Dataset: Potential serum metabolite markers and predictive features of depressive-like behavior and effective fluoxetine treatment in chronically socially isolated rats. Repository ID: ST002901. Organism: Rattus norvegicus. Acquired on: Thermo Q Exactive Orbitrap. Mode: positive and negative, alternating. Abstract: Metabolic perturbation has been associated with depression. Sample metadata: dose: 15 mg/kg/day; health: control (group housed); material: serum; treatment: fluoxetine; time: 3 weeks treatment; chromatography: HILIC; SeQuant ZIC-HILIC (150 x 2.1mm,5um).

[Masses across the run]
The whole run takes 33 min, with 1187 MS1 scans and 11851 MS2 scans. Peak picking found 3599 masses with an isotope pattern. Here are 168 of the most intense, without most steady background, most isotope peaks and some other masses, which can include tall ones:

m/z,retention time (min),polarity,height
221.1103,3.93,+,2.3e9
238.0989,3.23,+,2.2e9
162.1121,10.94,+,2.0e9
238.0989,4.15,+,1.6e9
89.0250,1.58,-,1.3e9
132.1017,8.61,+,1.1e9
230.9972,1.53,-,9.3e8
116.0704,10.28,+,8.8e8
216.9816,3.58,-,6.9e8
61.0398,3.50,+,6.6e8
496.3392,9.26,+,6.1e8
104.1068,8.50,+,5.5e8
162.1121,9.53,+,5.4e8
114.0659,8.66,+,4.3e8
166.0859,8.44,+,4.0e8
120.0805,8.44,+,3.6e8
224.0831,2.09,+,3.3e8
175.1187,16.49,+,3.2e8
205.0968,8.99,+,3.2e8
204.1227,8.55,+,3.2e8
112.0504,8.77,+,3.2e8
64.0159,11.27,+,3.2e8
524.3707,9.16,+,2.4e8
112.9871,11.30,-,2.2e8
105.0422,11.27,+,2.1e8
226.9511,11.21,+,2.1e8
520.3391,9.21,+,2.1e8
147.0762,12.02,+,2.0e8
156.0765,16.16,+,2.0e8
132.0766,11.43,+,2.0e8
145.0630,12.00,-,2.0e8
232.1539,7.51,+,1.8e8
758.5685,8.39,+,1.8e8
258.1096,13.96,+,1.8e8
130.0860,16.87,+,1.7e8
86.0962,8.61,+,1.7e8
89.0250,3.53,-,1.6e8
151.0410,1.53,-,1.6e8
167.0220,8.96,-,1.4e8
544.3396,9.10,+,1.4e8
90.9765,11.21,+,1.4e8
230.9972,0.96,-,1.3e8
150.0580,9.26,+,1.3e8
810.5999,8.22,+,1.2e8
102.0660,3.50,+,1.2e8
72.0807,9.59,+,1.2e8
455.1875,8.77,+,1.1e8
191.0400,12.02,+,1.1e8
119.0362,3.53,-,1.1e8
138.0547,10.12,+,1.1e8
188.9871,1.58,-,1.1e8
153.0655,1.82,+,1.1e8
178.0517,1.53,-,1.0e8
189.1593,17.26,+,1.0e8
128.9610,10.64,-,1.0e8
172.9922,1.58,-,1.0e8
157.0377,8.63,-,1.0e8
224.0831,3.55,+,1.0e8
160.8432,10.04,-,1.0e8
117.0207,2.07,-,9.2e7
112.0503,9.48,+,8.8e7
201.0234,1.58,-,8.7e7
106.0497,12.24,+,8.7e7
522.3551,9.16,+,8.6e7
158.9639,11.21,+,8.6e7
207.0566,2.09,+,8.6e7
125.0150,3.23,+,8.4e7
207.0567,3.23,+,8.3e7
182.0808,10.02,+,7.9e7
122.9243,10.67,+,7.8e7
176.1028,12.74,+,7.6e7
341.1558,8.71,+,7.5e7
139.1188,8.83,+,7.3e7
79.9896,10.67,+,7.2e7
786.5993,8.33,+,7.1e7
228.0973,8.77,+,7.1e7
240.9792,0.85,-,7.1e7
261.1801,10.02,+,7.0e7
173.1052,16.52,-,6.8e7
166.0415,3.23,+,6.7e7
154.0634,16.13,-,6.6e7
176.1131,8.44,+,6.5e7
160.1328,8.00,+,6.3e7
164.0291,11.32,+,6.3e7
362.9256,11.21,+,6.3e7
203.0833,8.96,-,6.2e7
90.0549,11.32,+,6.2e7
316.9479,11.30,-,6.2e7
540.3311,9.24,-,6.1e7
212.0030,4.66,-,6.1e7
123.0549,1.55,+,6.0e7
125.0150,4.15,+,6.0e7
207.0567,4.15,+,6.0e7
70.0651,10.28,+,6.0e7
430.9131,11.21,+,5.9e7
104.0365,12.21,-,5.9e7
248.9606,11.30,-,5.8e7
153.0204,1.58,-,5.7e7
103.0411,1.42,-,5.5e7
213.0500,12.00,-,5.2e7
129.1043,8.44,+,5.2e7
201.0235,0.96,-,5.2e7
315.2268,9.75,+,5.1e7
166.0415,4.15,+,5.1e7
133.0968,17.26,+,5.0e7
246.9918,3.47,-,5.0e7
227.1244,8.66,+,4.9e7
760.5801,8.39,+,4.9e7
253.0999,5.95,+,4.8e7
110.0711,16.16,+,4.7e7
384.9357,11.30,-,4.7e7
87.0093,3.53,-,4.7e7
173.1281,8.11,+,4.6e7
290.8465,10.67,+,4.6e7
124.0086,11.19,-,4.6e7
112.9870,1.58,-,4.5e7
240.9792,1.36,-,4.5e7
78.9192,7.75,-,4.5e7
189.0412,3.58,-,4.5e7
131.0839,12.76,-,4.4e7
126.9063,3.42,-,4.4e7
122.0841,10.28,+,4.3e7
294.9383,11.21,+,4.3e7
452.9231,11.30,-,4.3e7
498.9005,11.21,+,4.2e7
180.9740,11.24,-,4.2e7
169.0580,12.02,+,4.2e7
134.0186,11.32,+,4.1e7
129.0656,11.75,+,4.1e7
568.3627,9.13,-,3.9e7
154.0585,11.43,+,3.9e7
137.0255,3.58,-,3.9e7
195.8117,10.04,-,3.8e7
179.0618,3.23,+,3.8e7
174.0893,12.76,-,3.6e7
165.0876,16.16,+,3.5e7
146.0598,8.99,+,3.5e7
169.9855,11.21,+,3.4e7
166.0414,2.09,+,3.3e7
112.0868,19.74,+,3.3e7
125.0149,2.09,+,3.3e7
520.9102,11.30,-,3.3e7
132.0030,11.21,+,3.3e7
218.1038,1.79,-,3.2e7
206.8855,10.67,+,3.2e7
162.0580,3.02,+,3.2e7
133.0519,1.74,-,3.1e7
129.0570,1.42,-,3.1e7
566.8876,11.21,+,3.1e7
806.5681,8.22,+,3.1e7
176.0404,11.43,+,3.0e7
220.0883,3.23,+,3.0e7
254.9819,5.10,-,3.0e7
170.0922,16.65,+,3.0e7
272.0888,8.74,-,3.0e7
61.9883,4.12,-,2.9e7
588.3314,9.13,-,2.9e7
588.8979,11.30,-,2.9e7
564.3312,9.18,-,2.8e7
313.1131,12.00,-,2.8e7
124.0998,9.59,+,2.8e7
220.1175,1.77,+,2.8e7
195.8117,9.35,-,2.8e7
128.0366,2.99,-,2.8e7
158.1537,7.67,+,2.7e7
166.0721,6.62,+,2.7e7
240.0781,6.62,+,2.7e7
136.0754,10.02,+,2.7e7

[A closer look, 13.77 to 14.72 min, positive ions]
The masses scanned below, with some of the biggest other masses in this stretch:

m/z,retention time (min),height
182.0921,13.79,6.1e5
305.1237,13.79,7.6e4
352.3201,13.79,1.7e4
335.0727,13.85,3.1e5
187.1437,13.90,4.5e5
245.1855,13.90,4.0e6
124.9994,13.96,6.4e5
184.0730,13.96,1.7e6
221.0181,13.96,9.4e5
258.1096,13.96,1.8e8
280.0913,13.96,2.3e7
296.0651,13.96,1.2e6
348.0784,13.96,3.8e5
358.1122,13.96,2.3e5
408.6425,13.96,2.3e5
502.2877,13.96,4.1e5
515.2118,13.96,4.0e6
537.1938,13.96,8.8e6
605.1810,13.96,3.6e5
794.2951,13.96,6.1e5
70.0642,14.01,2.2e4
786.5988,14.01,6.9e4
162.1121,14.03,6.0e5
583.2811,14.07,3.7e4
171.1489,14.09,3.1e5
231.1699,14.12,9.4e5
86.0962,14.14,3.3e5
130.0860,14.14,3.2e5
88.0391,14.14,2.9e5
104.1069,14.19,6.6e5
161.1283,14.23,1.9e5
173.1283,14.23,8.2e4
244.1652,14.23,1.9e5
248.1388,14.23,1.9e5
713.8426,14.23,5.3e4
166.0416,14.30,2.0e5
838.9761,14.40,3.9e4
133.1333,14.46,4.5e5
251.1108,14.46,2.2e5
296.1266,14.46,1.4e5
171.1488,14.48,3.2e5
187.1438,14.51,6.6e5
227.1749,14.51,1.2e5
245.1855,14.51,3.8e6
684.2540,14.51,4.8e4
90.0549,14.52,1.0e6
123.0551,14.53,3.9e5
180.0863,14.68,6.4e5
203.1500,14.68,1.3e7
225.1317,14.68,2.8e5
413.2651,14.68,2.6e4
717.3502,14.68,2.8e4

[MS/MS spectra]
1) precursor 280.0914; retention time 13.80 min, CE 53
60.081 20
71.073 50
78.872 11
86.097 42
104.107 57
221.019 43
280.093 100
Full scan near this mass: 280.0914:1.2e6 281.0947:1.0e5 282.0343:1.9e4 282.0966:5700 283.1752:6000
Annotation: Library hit: Glycero-3-phosphocholine; C8H20NO6P; [M+Na]+; C[N+](C)(C)CCOP(=O)([O-])OCC(O)CO.
Annotated peaks:
- 60.081 C3H10N+ protonated trimethylamine
- 86.097 C5H12N+
- 104.107 C5H14NO+ choline
- 221.019 C5H11NaO6P+
- 280.093 precursor

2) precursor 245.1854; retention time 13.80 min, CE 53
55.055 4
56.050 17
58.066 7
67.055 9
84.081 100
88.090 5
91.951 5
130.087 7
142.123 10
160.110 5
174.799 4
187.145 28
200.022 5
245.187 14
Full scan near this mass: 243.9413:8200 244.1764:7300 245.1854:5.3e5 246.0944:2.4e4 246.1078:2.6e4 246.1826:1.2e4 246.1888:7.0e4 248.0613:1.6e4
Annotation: Ion formula C12H25N2O3+; adduct and structure open. Likely class: Carboxylic acids and derivatives.
Annotated peaks:
- 55.055 C4H7+
- 56.050 C3H6N+
- 58.066 C3H8N+
- 67.055 C5H7+
- 84.081 C5H10N+
- 130.087 C6H12NO2+
- 142.123 C8H16NO+
- 187.145 C9H19N2O2+
- 245.187 precursor

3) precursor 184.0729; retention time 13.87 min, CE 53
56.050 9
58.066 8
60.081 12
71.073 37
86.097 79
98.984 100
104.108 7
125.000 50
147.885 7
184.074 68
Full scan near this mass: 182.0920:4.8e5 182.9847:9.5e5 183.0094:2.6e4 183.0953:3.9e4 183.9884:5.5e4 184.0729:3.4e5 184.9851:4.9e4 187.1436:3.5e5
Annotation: Ion formula C5H15NO4P+; adduct and structure open.
Annotated peaks:
- 56.050 C3H6N+
- 58.066 C3H8N+
- 60.081 C3H10N+
- 86.097 C5H12N+
- 98.984 H4O4P+
- 104.108 C5H14NO+
- 125.000 C2H6O4P+
- 184.074 precursor

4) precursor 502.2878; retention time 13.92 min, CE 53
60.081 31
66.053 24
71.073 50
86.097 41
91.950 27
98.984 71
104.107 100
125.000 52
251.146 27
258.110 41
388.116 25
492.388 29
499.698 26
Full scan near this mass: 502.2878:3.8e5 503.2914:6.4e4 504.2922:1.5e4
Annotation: Candidate ion formulas, none certain: C25H41N3NaO6+ 0.08.

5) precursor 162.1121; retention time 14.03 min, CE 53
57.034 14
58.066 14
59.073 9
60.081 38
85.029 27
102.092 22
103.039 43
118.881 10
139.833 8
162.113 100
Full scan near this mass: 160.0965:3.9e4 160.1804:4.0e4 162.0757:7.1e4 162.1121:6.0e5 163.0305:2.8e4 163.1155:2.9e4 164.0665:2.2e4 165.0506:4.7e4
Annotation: Ion formula C7H16NO3+; adduct and structure open. Likely class: Organonitrogen compounds.
Annotated peaks:
- 57.034 C3H5O+
- 58.066 C3H8N+
- 60.081 C3H10N+
- 85.029 C4H5O2+
- 102.092 C5H12NO+
- 103.039 C4H7O3+
- 162.113 precursor

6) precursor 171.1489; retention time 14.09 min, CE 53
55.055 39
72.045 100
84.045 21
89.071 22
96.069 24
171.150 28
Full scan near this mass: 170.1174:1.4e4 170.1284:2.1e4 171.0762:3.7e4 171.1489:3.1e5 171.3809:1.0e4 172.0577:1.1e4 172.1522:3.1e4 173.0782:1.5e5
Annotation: C9H19N2O+; most likely C9H18N2O as [M+H]+. No structure assigned.
Chance of each structure for C9H18N2O [M+H]+:
- 3-Cyclohexyl-1,1-dimethylurea, CN(C)C(=O)NC1CCCCC1: 0.25
- 1-Cyclohexyl-3-ethylurea, CCNC(=O)NC1CCCCC1: 0.04
- other: 0.71
Annotated peaks:
- 55.055 C4H7+
- 72.045 C3H6NO+
- 84.045 C4H6NO+
- 89.071 C3H9N2O+
- 171.150 precursor

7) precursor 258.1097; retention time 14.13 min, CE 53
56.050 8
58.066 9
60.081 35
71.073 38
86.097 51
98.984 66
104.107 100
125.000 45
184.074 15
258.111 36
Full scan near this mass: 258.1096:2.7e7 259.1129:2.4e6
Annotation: This mass peaks at the same time as that of scan 1, and the two masses fit one molecule, C8H20NO6P, as [M+Na]+ there and [M+H]+ here. From this scan alone: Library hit: Glycero-3-phosphocholine; C8H21NO6P; [M]+; C[N+](C)(C)CCOP(=O)(O)OCC(O)CO. Stereochemistry is not determined.
Annotated peaks:
- 56.050 C3H6N+
- 58.066 C3H8N+
- 60.081 C3H10N+
- 86.097 C5H12N+
- 98.984 H4O4P+
- 104.107 C5H14NO+
- 125.000 C2H6O4P+
- 184.074 C5H15NO4P+
- 258.111 precursor

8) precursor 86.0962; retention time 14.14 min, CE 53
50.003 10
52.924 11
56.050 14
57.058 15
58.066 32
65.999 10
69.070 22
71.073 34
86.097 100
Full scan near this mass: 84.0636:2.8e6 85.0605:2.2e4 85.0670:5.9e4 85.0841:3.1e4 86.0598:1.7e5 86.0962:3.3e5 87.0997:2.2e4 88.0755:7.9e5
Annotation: Ion formula C5H12N+; adduct and structure open.
Annotated peaks:
- 56.050 C3H6N+
- 58.066 C3H8N+
- 69.070 C5H9+
- 86.097 precursor

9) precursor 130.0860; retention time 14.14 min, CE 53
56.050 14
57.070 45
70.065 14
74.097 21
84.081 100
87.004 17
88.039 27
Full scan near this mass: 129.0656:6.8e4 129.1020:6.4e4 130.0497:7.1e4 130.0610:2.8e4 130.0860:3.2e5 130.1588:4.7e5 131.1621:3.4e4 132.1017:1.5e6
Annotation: C6H12NO2+; most likely C6H11NO2 as [M+H]+. No structure assigned.
Chance of each structure for C6H11NO2 [M+H]+:
- Pipecolic acid, O=C(O)C1CCCCN1: 0.16
- 2-iminohexanoic acid, CCCCC(=N)C(=O)O: 0.04
- other: 0.80
Annotated peaks:
- 56.050 C3H6N+
- 57.070 C4H9+
- 70.065 C4H8N+
- 74.097 C4H12N+
- 84.081 C5H10N+
- 88.039 C3H6NO2+

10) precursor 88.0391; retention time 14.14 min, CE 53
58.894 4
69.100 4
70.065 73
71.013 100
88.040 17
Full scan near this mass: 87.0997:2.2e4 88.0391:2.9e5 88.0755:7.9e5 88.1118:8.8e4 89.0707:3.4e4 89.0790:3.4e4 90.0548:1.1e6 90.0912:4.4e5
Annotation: Ion formula C3H6NO2+; adduct and structure open.
Annotated peaks:
- 71.013 C3H3O2+
- 88.040 precursor

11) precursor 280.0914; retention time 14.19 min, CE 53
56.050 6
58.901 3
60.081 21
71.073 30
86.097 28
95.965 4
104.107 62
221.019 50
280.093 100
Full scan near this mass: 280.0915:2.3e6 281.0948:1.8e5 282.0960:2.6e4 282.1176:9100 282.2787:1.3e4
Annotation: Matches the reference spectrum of Glycero-3-phosphocholine. Formula C8H20NO6P, ion [M+Na]+, structure C[N+](C)(C)CCOP(=O)([O-])OCC(O)CO. Isomers are not excluded.
Annotated peaks:
- 60.081 C3H10N+ protonated trimethylamine
- 86.097 C5H12N+
- 104.107 C5H14NO+ choline
- 221.019 C5H11NaO6P+
- 280.093 precursor

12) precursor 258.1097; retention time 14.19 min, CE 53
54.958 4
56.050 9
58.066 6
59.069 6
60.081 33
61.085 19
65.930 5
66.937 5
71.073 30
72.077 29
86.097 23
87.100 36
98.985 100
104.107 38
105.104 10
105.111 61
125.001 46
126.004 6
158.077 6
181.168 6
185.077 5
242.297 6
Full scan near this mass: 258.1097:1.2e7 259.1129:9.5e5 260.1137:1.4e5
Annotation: This mass peaks at the same time as that of scan 1, and the two masses fit one molecule, C8H20NO6P, as [M+Na]+ there and [M+H]+ here. So this ion is probably C8H21NO6P+.
Annotated peaks:
- 56.050 C3H6N+
- 58.066 C3H8N+
- 60.081 C3H10N+
- 86.097 C5H12N+
- 98.985 H4O4P+
- 104.107 C5H14NO+
- 125.001 C2H6O4P+

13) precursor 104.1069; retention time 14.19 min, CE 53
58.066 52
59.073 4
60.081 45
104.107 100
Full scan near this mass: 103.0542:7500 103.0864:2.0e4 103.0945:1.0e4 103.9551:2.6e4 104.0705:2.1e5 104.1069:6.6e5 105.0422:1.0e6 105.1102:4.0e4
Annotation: Ion formula C5H14NO+; adduct and structure open. Possibly formed in the source.
Annotated peaks:
- 58.066 C3H8N+
- 60.081 C3H10N+
- 104.107 precursor

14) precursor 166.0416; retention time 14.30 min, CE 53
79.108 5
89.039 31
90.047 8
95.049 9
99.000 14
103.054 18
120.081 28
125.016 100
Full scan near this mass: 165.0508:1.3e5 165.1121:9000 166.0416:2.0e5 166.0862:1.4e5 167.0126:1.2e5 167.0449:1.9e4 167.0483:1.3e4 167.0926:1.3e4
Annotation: Ion formula C9H9ClN+; adduct and structure open.
Annotated peaks:
- 89.039 C7H5+
- 99.000 C5H4Cl+
- 103.054 C8H7+
- 125.016 C7H6Cl+

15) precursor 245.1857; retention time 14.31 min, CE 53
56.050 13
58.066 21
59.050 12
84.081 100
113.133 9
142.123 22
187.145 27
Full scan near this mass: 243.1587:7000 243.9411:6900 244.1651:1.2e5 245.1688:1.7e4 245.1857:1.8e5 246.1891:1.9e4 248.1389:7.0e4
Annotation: Ion formula C12H25N2O3+; adduct and structure open.
Annotated peaks:
- 56.050 C3H6N+
- 58.066 C3H8N+
- 59.050 C3H7O+
- 84.081 C5H10N+
- 113.133 C8H17+
- 142.123 C8H16NO+
- 187.145 C9H19N2O2+

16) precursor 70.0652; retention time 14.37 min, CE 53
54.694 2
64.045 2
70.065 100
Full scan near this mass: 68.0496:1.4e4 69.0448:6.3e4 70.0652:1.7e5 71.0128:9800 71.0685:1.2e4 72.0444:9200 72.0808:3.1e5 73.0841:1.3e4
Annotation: Tentative composition C4H8N+. Possibly formed in the source.

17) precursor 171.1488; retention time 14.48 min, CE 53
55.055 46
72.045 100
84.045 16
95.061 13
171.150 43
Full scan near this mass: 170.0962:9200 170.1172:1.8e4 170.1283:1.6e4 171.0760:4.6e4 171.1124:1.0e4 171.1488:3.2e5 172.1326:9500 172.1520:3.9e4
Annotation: Ion formula C9H19N2O+; adduct and structure open. Likely class: Organic carbonic acids and derivatives.
Chance of each structure for C9H18N2O [M+H]+:
- 3-Cyclohexyl-1,1-dimethylurea, CN(C)C(=O)NC1CCCCC1: 0.25
- other: 0.75
Annotated peaks:
- 55.055 C4H7+
- 72.045 C3H6NO+
- 84.045 C4H6NO+
- 171.150 precursor

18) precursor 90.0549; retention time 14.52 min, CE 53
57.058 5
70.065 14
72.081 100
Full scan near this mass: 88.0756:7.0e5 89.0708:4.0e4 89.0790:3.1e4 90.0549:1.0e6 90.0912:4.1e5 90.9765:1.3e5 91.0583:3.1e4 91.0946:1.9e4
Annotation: Tentative composition C3H8NO2+. Some main peaks are unassigned, so the spectrum may be mixed.

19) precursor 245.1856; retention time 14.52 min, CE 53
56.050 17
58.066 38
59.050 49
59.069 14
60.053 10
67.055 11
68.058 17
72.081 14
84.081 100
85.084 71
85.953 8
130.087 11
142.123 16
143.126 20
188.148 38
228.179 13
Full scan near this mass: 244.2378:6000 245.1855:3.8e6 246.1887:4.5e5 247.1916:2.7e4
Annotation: Ion formula C12H25N2O3+; adduct and structure open.
Annotated peaks:
- 56.050 C3H6N+
- 58.066 C3H8N+
- 59.050 C3H7O+
- 67.055 C5H7+
- 72.081 C4H10N+
- 84.081 C5H10N+
- 130.087 C6H12NO2+
- 142.123 C8H16NO+

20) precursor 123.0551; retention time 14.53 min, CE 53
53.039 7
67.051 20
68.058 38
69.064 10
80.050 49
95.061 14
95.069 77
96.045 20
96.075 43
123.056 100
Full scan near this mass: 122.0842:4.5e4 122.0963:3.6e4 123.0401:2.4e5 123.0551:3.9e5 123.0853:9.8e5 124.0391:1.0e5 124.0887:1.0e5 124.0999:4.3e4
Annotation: Ion formula C6H7N2O+; adduct and structure open. The spectrum may be mixed.

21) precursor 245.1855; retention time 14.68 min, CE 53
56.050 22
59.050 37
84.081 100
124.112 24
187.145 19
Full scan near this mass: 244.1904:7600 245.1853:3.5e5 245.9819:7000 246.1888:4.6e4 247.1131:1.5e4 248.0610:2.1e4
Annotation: Ion formula C12H25N2O3+; adduct and structure open.
Chance of each structure for C12H24N2O3 [M+H]+:
- 2-amino-6-(hexanoylamino)hexanoic acid, CCCCCC(=O)NCCCCC(N)C(=O)O: 0.12
- 6-amino-2-(hexanoylamino)hexanoic acid, CCCCCC(=O)NC(CCCCN)C(=O)O: 0.05
- other: 0.83
Annotated peaks:
- 56.050 C3H6N+
- 59.050 C3H7O+
- 84.081 C5H10N+
- 124.112 C8H14N+
- 187.145 C9H19N2O2+

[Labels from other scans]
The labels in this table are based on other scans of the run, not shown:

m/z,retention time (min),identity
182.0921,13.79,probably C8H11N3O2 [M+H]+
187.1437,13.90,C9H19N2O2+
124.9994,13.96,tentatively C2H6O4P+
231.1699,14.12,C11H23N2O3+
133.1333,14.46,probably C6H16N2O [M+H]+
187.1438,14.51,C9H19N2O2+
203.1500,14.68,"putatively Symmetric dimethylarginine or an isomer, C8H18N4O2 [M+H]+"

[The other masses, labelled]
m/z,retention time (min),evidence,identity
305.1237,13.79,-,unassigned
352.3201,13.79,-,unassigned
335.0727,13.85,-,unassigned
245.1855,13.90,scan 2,C12H25N2O3+
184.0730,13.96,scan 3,C5H15NO4P+
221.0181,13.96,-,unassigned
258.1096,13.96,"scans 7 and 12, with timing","putatively Glycero-3-phosphocholine, C8H21NO6P [M]+, though it may just be [M+H]+ of the molecule that gives 280.0913 (putatively Glycero-3-phosphocholine)"
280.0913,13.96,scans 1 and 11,"putatively Glycero-3-phosphocholine, C8H20NO6P [M+Na]+"
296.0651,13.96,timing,probably [M+K]+ of the molecule that gives 280.0913 (putatively Glycero-3-phosphocholine)
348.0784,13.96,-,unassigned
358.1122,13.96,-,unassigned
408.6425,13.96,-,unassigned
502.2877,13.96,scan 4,unassigned
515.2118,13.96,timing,probably [2M+H]+ of the molecule that gives 280.0913 (putatively Glycero-3-phosphocholine)
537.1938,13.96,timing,probably [2M+Na]+ of the molecule that gives 280.0913 (putatively Glycero-3-phosphocholine)
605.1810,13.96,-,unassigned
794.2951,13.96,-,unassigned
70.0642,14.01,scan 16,tentatively C4H8N+
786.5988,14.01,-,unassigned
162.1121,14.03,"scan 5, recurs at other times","C7H16NO3+ (perhaps background, or a peak's tail)"
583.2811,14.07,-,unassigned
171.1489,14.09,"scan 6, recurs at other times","probably C9H18N2O [M+H]+ (perhaps background, or a peak's tail)"
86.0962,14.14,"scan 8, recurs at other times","C5H12N+ (perhaps background, or a peak's tail)"
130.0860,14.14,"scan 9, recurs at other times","probably C6H11NO2 [M+H]+ (perhaps background, or a peak's tail)"
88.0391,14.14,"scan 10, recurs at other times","C3H6NO2+ (perhaps background, or a peak's tail)"
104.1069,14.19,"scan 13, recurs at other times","C5H14NO+ (perhaps background, or a peak's tail)"
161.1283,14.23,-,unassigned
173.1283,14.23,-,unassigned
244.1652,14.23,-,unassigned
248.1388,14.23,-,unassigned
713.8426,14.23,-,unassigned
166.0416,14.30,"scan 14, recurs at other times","C9H9ClN+ (perhaps background, or a peak's tail)"
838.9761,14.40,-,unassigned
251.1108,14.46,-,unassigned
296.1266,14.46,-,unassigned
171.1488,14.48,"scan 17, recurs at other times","C9H19N2O+ (perhaps background, or a peak's tail)"
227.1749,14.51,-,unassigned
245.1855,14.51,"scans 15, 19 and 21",C12H25N2O3+
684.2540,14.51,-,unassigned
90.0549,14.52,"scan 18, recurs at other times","tentatively C3H8NO2+ (the spectrum may be mixed) (perhaps background, or a peak's tail)"
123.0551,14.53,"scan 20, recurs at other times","probably C6H7N2O+ (the spectrum may be mixed) (perhaps background, or a peak's tail)"
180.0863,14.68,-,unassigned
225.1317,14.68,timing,probably [M+Na]+ of the molecule that gives 203.1500 (putatively Symmetric dimethylarginine or an isomer)
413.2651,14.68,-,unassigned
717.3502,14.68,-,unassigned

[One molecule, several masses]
- At 13.96 min, 4 masses probably come from one molecule, putatively Glycero-3-phosphocholine (C8H20NO6P): 280.0913 [M+Na]+, 296.0651 [M+K]+, 515.2118 [2M+H]+ and 537.1938 [2M+Na]+.
- At 14.68 min, 2 masses probably come from one molecule, putatively Symmetric dimethylarginine or an isomer (C8H18N4O2): 203.1500 [M+H]+ and 225.1317 [M+Na]+.